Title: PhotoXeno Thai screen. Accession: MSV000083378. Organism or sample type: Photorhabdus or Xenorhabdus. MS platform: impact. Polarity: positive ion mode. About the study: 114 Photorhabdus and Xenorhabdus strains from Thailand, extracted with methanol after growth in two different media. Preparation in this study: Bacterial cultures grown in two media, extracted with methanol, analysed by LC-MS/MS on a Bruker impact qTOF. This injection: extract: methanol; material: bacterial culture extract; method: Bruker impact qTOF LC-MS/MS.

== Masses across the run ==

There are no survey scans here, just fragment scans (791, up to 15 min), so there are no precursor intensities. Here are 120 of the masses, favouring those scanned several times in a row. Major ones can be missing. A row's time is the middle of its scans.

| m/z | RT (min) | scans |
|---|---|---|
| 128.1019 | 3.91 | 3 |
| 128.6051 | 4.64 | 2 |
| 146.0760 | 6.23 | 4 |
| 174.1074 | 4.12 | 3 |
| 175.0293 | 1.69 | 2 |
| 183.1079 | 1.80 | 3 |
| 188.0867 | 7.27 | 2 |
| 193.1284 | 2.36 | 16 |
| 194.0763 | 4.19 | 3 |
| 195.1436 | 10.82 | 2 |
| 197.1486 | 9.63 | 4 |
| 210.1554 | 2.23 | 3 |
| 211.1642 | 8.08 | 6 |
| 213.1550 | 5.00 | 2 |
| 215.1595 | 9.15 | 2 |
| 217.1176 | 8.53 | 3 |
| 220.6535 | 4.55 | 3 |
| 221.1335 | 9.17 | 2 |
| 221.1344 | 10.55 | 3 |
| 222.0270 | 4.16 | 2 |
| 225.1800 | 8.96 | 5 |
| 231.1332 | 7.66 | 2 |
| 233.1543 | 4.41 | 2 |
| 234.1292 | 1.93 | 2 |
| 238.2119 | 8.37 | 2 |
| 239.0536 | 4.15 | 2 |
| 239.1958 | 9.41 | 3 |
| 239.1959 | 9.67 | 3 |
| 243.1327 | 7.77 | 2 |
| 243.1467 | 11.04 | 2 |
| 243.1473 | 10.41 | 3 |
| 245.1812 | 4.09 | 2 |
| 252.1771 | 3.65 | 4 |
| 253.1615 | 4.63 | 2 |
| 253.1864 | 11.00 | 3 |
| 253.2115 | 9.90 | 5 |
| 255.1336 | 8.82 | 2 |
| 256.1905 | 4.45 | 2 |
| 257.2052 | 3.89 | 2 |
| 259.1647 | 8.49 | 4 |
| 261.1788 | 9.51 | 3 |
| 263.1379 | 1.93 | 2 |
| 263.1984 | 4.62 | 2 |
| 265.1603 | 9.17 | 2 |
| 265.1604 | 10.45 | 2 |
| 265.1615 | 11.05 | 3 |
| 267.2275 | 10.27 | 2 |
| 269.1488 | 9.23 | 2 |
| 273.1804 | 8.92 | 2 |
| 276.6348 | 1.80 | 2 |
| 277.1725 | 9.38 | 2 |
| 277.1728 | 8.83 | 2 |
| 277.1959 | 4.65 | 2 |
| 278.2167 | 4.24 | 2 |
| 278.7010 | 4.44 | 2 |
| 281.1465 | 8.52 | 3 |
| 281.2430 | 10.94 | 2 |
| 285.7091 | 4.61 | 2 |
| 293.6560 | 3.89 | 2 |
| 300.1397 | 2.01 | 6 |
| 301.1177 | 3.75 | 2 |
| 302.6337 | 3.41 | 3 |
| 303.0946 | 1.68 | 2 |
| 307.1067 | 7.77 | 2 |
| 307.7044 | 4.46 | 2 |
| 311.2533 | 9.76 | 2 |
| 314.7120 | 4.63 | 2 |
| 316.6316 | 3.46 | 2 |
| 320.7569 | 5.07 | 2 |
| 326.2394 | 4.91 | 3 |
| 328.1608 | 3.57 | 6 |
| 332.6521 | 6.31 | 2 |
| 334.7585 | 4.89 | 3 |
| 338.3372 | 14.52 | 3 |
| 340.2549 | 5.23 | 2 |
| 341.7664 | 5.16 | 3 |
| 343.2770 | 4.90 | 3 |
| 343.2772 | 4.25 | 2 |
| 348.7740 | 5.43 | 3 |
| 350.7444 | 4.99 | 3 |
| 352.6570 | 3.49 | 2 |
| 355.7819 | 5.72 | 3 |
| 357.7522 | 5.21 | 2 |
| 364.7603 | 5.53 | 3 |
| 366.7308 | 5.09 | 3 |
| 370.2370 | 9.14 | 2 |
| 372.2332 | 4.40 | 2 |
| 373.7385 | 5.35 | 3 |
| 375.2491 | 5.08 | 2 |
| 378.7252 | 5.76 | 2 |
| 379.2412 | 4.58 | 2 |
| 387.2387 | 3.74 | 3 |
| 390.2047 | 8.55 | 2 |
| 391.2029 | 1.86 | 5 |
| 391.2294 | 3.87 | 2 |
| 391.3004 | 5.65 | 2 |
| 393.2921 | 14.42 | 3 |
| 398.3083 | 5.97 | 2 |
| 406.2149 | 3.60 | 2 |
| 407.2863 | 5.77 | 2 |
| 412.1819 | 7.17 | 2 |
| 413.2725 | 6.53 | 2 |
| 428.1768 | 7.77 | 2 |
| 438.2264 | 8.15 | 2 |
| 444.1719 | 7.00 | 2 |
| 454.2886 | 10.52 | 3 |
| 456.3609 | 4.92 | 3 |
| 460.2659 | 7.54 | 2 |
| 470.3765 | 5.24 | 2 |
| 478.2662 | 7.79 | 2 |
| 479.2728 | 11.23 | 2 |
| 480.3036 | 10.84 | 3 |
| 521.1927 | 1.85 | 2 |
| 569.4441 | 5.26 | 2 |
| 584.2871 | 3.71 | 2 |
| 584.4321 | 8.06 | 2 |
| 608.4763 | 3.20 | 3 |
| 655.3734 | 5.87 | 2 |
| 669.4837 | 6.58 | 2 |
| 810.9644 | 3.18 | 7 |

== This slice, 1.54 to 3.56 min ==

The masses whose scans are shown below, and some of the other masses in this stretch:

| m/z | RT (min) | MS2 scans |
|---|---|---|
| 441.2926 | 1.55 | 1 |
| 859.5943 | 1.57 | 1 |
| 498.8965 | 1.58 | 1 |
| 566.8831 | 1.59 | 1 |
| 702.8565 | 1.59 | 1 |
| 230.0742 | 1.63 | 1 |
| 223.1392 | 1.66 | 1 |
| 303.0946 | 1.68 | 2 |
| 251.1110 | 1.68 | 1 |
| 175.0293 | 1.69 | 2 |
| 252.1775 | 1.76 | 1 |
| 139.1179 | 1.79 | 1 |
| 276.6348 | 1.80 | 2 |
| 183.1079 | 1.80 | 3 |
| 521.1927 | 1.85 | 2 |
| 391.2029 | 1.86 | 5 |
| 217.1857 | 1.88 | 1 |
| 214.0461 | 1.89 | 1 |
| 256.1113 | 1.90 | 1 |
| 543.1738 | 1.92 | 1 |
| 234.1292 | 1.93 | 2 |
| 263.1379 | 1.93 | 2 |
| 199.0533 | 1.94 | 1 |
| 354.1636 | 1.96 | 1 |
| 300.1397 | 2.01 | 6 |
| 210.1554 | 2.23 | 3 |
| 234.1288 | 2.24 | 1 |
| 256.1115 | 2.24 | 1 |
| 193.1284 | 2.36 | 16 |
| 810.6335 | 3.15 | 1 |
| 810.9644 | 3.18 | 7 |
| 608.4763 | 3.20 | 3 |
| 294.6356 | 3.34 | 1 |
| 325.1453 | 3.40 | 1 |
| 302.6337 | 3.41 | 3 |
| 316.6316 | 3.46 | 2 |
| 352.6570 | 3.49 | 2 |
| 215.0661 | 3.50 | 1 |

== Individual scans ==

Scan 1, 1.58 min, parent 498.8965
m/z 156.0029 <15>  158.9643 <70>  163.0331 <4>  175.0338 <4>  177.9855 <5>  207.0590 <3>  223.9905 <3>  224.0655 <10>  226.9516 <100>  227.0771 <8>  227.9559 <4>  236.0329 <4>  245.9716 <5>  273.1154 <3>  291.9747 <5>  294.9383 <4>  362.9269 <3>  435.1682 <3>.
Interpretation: Likely inorganic or metal-containing ion. (p = 0.80)

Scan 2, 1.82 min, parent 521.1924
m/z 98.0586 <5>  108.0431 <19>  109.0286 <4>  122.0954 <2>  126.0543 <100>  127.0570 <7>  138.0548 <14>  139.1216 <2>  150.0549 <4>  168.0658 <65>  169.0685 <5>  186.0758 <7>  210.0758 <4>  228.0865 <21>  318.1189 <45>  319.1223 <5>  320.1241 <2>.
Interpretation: (DAG)(NAM)-None, CC(=O)NC1C(OC2C(CO)OC(O)C(NC(C)=O)C2OC(C)C(=O)O)OC(COC(C)=O)C(O)C1O or a close isomer (C21H34N2O14, [M+H-H2O]+). (p = 0.96).
Fragment ions: 98.0586 C5H8NO+; 108.0431 C6H6NO+; 126.0543 C6H8NO2+; 138.0548 C7H8NO2+; 150.0549 C8H8NO2+; 168.0658 C8H10NO3+; 186.0758 C8H12NO4+; 228.0865 C10H14NO5+; 318.1189 C13H20NO8+
Structure candidates for C21H34N2O14 [M+H-H2O]+, most likely first: (DAG)(NAM)-None, CC(=O)NC1C(OC2C(CO)OC(O)C(NC(C)=O)C2OC(C)C(=O)O)OC(COC(C)=O)C(O)C1O, p=24%; (NAG)(DAM)-None, CC(=O)NC1C(OC2C(COC(C)=O)OC(O)C(NC(C)=O)C2OC(C)C(=O)O)OC(CO)C(O)C1O, p=7%; CC(=O)NC1C(O)OC(CO)C(OC2OC(COC(C)=O)C(O)C(OC(C)C(=O)O)C2NC(C)=O)C1O (in silico), p=4%; other, p=65%

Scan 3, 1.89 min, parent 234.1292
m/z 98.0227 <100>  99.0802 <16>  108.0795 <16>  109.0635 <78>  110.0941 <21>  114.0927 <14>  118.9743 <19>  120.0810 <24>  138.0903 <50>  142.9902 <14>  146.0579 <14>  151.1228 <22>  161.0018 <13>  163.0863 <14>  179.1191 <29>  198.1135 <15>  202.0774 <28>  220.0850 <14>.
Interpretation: Unassigned.

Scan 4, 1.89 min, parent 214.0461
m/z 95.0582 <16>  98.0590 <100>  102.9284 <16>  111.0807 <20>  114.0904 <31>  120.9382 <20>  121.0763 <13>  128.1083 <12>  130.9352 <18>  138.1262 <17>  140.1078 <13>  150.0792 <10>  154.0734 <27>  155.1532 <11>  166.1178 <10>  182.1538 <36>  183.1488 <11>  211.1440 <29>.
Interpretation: Ion formula probably C10H9NNaO3+. Another ion of the same compound would help confirm this. Some main peaks are unassigned, so the spectrum may be mixed.

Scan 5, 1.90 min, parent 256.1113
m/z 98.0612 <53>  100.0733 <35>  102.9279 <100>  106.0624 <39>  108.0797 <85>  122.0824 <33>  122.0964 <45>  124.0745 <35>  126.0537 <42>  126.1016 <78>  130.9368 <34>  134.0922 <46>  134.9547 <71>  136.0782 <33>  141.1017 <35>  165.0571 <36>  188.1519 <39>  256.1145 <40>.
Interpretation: Low-mass fragments fit 122.0964 C8H12N+, 98.0612 C5H8NO+.

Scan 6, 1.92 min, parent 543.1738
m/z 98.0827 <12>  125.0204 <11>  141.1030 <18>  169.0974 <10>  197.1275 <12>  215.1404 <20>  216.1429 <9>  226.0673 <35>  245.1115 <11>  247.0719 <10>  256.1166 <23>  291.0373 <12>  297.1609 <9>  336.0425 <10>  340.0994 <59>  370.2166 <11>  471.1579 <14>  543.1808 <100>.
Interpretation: The ion is C21H32N2NaO13+. Another ion of the same compound would help confirm this. (p = 0.93).
Fragment ions: 141.1030 C7H13N2O+; 340.0994 C13H19NNaO8+; 543.1808 precursor

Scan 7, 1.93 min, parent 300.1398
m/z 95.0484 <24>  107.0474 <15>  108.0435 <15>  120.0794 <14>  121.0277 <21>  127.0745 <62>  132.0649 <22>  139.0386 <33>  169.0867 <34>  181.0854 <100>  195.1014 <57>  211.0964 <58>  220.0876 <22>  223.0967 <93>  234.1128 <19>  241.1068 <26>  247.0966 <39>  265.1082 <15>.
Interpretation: Neutral losses: C6H12O6 to 120.0794. Candidate ion formulas, none certain: C14H22NO6+ 0.37.

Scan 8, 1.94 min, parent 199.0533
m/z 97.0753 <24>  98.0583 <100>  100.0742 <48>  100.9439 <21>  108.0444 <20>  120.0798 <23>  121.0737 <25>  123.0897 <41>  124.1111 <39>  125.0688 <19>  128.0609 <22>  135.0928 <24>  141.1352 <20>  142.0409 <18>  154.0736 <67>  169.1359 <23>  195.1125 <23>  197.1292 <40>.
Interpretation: Candidate ion formulas, none certain: C8H11N2O2S+ 0.16.

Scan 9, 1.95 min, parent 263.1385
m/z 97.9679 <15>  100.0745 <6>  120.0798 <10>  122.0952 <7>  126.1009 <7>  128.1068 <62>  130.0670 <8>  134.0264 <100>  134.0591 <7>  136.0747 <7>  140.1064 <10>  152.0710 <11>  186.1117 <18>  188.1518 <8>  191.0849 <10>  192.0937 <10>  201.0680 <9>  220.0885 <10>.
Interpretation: Candidate ion formulas, none certain: C11H23N2O3S+ 0.17.

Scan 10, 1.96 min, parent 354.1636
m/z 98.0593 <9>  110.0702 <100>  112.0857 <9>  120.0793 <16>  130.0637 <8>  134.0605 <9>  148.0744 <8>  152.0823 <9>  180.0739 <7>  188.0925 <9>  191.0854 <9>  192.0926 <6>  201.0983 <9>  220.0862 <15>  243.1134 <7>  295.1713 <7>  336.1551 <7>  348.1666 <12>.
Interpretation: Candidate ion formulas, none certain: C16H24N3O6+ 0.40.

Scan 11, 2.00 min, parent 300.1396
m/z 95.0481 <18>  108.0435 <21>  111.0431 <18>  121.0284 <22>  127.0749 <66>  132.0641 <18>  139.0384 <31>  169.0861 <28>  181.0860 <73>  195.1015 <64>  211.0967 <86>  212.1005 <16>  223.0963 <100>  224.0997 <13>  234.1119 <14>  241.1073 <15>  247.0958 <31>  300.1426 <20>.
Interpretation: Low-mass fragments fit 132.0641 C5H10NO3+. Candidate ion formulas, none certain: C14H22NO6+ 0.20.

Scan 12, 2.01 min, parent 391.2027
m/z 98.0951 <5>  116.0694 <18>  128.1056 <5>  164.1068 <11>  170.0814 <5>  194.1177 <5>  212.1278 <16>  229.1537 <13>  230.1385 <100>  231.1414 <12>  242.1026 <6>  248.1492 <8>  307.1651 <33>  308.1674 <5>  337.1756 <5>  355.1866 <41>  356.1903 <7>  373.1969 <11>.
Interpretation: Likely formula C17H30N2O8 ([M+H]+, ion C17H31N2O8+). (p = 0.93).
Fragment ions: 98.0951 C6H12N+; 116.0694 C5H10NO2+; 128.1056 C7H14NO+; 164.1068 C10H14NO+; 170.0814 C8H12NO3+; 194.1177 C11H16NO2+; 212.1278 C11H18NO3+; 229.1537 C11H21N2O3+; 230.1385 C11H20NO4+; 242.1026 C11H16NO5+; 248.1492 C11H22NO5+; 307.1651 C16H23N2O4+; 337.1756 C17H25N2O5+ (3 H2O lost); 355.1866 C17H27N2O6+ (2 H2O lost); 373.1969 C17H29N2O7+ (H2O lost)
Structure candidates for C17H30N2O8 [M+H]+, most likely first: CC(C)CC(NCC(=O)C(O)C(O)C(O)CO)C(=O)N1CCCC1C(=O)O (in silico), p=17%; CCC(C)C(NCC(=O)C(O)C(O)C(O)CO)C(=O)N1CCCC1C(=O)O (in silico), p=3%; other, p=80%

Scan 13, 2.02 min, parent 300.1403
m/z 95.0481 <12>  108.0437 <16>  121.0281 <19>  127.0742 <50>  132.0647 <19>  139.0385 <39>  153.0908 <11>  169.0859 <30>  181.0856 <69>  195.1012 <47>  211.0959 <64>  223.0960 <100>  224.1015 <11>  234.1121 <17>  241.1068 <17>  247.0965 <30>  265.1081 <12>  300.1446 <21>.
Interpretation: Candidate ion formulas, none certain: C14H22NO6+ 0.49.

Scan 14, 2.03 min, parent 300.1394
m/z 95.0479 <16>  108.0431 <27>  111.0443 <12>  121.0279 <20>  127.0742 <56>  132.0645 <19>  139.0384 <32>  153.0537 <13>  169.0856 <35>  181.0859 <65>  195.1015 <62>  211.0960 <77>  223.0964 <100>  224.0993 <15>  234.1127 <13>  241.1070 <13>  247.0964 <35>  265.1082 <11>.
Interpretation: Candidate ion formulas, none certain: C14H22NO6+ 0.16.

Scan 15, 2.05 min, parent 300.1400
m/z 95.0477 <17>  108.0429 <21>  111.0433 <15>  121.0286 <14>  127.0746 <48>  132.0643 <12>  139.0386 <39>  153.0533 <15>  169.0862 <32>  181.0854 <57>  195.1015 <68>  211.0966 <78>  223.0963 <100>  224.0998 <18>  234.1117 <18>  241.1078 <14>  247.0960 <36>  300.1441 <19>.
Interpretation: Low-mass fragments fit 132.0643 C5H10NO3+. Candidate ion formulas, none certain: C14H22NO6+ 0.24.

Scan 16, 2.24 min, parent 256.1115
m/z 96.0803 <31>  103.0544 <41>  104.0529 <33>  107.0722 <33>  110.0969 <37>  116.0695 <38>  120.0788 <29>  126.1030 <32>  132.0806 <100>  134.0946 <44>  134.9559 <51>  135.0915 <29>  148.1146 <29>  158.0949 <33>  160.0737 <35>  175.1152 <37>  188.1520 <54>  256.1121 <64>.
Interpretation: Ion formula probably C10H19NNaO5+. Another ion of the same compound would help confirm this. (p = 0.61).
Fragment ions: 96.0803 C6H10N+; 103.0544 C8H7+; 110.0969 C7H12N+; 116.0695 C5H10NO2+; 132.0806 C9H10N+; 256.1121 precursor

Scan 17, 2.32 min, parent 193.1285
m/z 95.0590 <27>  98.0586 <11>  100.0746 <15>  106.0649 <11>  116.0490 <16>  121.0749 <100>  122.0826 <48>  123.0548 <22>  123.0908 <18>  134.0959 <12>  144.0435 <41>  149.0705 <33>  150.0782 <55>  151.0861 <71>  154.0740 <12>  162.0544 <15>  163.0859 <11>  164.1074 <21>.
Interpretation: Not annotated.

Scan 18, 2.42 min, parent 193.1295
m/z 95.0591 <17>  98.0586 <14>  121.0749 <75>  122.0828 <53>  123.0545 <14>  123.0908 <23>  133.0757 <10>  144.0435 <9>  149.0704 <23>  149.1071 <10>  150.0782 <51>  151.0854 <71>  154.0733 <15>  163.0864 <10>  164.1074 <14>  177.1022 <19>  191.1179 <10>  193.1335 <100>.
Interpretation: Likely formula C11H16N2O ([M+H]+, ion C11H17N2O+). (p = 0.78).
Fragment ions: 95.0591 C5H7N2+ (C6H10O lost); 98.0586 C5H8NO+ (C6H9N lost); 121.0749 C7H9N2+ (C4H8O lost); 123.0545 C6H7N2O+ (C5H10 lost); 123.0908 C7H11N2+ (C4H6O lost); 133.0757 C8H9N2+ (C3H8O lost); 149.0704 C8H9N2O+ (C3H8 lost); 149.1071 C9H13N2+ (C2H4O lost); 151.0854 C8H11N2O+ (C3H6 lost); 163.0864 C9H11N2O+ (C2H6 lost); 164.1074 C10H14NO+ (CH3N lost); 177.1022 C10H13N2O+ (CH4 lost); 193.1335 precursor

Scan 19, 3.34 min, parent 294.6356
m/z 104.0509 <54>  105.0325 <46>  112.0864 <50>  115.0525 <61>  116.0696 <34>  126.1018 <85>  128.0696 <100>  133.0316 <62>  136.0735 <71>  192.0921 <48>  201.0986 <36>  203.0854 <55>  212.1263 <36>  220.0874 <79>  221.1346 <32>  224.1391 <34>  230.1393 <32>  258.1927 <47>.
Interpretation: Unknown.

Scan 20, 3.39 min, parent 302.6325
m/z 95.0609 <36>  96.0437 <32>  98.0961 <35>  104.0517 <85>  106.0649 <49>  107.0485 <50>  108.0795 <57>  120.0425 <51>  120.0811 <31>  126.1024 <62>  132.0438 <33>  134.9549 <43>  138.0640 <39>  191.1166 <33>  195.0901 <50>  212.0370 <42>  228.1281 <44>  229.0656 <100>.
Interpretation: Low-mass fragments fit 98.0961 C6H12N+, 95.0609 C5H7N2+.

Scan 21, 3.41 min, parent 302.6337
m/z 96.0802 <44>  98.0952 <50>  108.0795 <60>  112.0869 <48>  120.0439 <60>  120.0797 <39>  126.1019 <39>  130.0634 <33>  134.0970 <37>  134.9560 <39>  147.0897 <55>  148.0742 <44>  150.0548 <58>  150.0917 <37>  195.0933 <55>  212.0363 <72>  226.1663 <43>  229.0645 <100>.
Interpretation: Low-mass fragments fit 98.0952 C6H12N+.

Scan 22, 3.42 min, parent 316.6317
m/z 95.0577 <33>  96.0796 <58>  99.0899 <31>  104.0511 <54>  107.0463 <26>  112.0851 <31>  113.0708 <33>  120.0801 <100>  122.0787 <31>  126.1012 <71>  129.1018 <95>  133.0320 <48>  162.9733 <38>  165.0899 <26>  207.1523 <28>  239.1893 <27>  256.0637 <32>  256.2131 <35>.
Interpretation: Low-mass fragments fit 113.0708 C5H9N2O+, 99.0899 C5H11N2+.

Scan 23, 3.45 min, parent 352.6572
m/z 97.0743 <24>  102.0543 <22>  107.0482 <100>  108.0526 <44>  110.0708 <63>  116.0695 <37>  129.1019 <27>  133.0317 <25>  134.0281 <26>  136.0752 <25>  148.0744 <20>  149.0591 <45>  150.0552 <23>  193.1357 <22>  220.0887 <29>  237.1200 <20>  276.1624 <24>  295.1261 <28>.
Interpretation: Low-mass fragments fit 116.0695 C5H10NO2+, 102.0543 C4H8NO2+.

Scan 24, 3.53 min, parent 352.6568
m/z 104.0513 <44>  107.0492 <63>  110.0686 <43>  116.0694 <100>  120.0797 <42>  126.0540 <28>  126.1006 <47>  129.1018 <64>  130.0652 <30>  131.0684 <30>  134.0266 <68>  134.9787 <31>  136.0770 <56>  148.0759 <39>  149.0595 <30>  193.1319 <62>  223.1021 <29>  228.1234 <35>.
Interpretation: Low-mass fragments fit 116.0694 C5H10NO2+.

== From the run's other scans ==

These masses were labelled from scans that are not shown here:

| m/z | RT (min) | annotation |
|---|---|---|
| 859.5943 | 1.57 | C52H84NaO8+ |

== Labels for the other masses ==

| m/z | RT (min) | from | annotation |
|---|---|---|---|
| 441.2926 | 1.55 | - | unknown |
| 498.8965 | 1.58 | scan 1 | probably an inorganic or metal-containing ion |
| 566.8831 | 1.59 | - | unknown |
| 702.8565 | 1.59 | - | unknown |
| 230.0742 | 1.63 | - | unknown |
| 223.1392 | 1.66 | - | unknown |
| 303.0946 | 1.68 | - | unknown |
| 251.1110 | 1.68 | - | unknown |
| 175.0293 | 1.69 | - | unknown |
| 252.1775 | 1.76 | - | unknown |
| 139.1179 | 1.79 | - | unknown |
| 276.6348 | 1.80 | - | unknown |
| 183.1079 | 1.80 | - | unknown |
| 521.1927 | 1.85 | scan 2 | (DAG)(NAM)-None or an isomer, C21H34N2O14 [M+H-H2O]+ |
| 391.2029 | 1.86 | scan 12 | probably C17H30N2O8 [M+H]+ |
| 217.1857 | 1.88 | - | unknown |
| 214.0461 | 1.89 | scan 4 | tentatively C10H9NNaO3+ (the spectrum may be mixed) |
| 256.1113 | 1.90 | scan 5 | unknown |
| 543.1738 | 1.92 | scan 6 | probably C21H32N2NaO13+ |
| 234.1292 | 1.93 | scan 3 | unknown |
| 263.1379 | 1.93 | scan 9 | unknown |
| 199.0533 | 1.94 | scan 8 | unknown |
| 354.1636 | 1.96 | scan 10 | unknown |
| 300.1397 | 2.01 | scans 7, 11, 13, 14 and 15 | unknown |
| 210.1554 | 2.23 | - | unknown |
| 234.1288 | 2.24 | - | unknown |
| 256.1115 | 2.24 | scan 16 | tentatively C10H19NNaO5+ |
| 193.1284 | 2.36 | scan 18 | probably C11H16N2O [M+H]+ |
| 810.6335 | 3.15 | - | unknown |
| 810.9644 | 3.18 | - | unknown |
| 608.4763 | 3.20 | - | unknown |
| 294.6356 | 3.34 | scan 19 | unknown |
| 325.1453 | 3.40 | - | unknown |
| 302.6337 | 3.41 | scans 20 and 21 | unknown |
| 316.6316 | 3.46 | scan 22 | unknown |
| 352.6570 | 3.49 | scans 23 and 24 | unknown |
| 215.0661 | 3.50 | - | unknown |